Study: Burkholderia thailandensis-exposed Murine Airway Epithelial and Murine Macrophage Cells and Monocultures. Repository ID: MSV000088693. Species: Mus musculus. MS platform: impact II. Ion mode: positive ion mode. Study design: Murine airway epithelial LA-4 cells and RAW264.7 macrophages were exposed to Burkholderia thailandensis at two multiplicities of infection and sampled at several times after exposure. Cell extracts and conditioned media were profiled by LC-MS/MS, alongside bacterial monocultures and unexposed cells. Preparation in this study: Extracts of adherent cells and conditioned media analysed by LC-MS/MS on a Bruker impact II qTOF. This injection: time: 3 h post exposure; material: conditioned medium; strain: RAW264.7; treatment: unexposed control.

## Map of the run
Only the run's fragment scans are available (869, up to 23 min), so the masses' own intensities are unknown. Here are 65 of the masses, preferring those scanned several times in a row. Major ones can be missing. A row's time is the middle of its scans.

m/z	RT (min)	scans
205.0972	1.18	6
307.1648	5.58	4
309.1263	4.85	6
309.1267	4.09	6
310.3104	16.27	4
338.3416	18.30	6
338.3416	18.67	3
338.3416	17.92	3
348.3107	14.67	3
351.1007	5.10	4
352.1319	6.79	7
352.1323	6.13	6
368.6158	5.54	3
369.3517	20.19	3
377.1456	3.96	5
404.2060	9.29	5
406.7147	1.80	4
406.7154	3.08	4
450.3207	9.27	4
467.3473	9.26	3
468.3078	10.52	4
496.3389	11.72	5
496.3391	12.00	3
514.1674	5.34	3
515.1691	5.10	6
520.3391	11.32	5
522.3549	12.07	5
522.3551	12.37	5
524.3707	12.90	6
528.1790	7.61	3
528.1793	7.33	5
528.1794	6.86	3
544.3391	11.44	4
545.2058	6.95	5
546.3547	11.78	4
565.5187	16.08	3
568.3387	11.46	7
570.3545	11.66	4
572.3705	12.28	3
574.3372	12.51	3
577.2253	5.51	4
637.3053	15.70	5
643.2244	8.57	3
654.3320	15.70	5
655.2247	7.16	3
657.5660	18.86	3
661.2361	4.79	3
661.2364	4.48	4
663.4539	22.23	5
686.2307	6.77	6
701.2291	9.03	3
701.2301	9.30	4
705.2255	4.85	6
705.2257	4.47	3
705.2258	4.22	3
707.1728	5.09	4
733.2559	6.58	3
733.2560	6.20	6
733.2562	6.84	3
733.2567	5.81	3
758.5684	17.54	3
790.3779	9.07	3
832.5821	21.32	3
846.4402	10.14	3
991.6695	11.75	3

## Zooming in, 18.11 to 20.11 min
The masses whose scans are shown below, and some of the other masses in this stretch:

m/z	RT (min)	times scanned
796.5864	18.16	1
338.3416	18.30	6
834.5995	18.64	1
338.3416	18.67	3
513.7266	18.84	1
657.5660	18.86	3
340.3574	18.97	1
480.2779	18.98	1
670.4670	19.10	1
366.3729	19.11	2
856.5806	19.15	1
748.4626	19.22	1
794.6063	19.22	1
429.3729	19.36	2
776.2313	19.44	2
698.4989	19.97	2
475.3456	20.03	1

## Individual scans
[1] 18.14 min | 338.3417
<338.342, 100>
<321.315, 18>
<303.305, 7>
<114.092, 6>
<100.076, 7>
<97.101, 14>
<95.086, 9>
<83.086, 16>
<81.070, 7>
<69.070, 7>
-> [M+H]+ of C22H43NO. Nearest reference: FA 22:1 amide; the fit is partial.
Peak assignments:
- 69.070 = C5H9+
- 81.070 = C6H9+
- 83.086 = C6H11+
- 95.086 = C7H11+
- 97.101 = C7H13+
- 100.076 = C5H10NO+
- 114.092 = C6H12NO+
- 303.305 = C22H39+ (H2O + NH3 lost)
- 321.315 = C22H41O+ (NH3 lost)
- 338.342 = C22H44NO+ (precursor)

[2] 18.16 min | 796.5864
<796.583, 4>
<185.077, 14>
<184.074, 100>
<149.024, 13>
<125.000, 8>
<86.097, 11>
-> Ion formula C45H83NO8P+; adduct and structure open. A better scan would help confirm this.

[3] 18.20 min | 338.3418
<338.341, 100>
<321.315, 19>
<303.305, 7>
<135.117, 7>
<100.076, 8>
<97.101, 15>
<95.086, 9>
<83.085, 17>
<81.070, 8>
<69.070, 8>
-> C22H43NO, [M+H]+: FA 22:1 amide or an isomer (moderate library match).
Peak assignments:
- 69.070 = C5H9+
- 81.070 = C6H9+
- 83.085 = C6H11+
- 95.086 = C7H11+
- 97.101 = C7H13+
- 100.076 = C5H10NO+
- 135.117 = C10H15+
- 303.305 = C22H39+ (H2O + NH3 lost)
- 321.315 = C22H41O+ (NH3 lost)
- 338.341 = C22H44NO+ (precursor)

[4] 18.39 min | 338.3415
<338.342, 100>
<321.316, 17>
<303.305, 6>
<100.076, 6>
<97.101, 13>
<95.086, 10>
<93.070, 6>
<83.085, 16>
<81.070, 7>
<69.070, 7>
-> [M+H]+ of C22H43NO. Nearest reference: FA 22:1 amide; the fit is partial.
Peak assignments:
- 69.070 = C5H9+
- 81.070 = C6H9+
- 83.085 = C6H11+
- 93.070 = C7H9+
- 95.086 = C7H11+
- 97.101 = C7H13+
- 100.076 = C5H10NO+
- 303.305 = C22H39+ (H2O + NH3 lost)
- 321.316 = C22H41O+ (NH3 lost)
- 338.342 = C22H44NO+ (precursor)

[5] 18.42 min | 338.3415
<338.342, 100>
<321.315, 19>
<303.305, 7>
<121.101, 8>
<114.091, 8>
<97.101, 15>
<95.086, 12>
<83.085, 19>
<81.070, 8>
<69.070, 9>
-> C22H43NO, [M+H]+: FA 22:1 amide or an isomer (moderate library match).
Peak assignments:
- 69.070 = C5H9+
- 81.070 = C6H9+
- 83.085 = C6H11+
- 95.086 = C7H11+
- 97.101 = C7H13+
- 114.091 = C6H12NO+
- 121.101 = C9H13+
- 303.305 = C22H39+ (H2O + NH3 lost)
- 321.315 = C22H41O+ (NH3 lost)
- 338.342 = C22H44NO+ (precursor)

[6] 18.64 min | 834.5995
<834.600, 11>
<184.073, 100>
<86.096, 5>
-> Lipid PC 40:6 (C48H84NO8P, [M+H]+); chains and positions are not fixed.
Peak assignments:
- 86.096 = C5H12N+
- 184.073 = C5H15NO4P+
- 834.600 = C48H85NO8P+ (precursor)

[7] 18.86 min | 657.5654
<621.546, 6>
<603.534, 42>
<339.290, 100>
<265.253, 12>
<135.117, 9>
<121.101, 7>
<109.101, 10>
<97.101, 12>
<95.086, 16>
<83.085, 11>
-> Tentative composition C39H77O7+.
Peak assignments:
- 83.085 = C6H11+
- 95.086 = C7H11+
- 97.101 = C7H13+
- 109.101 = C8H13+
- 121.101 = C9H13+
- 135.117 = C10H15+
- 265.253 = C18H33O+
- 339.290 = C21H39O3+
- 603.534 = C39H71O4+ (3 H2O lost)
- 621.546 = C39H73O5+ (2 H2O lost)

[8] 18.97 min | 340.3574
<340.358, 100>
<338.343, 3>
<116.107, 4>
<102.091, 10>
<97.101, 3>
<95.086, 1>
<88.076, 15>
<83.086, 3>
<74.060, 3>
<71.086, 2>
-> [M+H]+ of C22H45NO; a weak lead is Docosanamide, CCCCCCCCCCCCCCCCCCCCCC(N)=O or something close to it. Likely class: Fatty Acyls.
Peak assignments:
- 71.086 = C5H11+
- 74.060 = C3H8NO+
- 83.086 = C6H11+
- 88.076 = C4H10NO+
- 95.086 = C7H11+
- 97.101 = C7H13+
- 102.091 = C5H12NO+
- 116.107 = C6H14NO+
- 340.358 = C22H46NO+ (precursor)

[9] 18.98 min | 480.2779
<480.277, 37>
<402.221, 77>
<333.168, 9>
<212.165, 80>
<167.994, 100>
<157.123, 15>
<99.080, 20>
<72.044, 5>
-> By mass alone: 99.080 C6H11O+, 72.044 C3H6NO+.

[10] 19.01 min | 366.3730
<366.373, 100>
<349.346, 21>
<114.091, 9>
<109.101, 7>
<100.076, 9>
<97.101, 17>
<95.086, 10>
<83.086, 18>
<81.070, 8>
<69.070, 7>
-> C24H48NO+; most likely C24H47NO as [M+H]+. No structure assigned.
Peak assignments:
- 69.070 = C5H9+
- 81.070 = C6H9+
- 83.086 = C6H11+
- 95.086 = C7H11+
- 97.101 = C7H13+
- 100.076 = C5H10NO+
- 109.101 = C8H13+
- 114.091 = C6H12NO+
- 349.346 = C24H45O+ (NH3 lost)
- 366.373 = C24H48NO+ (precursor)

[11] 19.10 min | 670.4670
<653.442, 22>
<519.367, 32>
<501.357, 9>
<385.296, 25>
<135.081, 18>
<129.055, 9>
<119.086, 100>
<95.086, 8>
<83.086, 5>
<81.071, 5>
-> Tentative composition C40H64NO7+.
Peak assignments:
- 81.071 = C6H9+
- 83.086 = C6H11+
- 95.086 = C7H11+
- 119.086 = C9H11+
- 129.055 = C6H9O3+
- 135.081 = C9H11O+
- 385.296 = C22H41O5+
- 501.357 = C31H49O5+ (C9H15NO2 lost)
- 519.367 = C31H51O6+ (C9H13NO lost)
- 653.442 = C40H61O7+ (NH3 lost)

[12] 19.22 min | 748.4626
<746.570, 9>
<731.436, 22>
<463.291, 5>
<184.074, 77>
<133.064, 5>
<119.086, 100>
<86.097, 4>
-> Losses from the precursor: NH3 to 731.436. Ranked ion formulas (unconfirmed): C41H66NO11+, score 0.79. Under C41H66NO11+: assigned ions: 731.436 C41H63O11+, 463.291 C23H43O9+, 133.064 C9H9O+, 119.086 C9H11+.

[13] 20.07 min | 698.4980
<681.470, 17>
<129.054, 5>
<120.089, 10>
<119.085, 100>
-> Tentative composition C42H68NO7+.
Peak assignments:
- 119.085 = C9H11+
- 129.054 = C6H9O3+
- 681.470 = C42H65O7+ (NH3 lost)

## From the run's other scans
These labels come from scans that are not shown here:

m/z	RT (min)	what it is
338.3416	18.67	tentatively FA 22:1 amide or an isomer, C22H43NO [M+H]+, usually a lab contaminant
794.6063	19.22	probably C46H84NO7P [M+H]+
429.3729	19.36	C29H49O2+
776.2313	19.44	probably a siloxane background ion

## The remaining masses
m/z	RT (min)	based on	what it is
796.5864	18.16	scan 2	probably C45H83NO8P+
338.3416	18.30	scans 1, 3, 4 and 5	tentatively FA 22:1 amide or an isomer, C22H43NO [M+H]+, usually a lab contaminant
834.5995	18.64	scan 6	PC 40:6, C48H84NO8P [M+H]+
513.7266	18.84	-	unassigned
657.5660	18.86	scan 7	tentatively C39H77O7+
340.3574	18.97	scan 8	tentatively Docosanamide or an isomer, C22H45NO [M+H]+, usually a lab contaminant
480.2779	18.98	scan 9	unassigned
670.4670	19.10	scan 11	tentatively C40H64NO7+
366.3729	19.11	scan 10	probably C24H47NO [M+H]+
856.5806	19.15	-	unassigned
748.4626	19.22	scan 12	unassigned
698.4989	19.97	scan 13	tentatively C42H68NO7+
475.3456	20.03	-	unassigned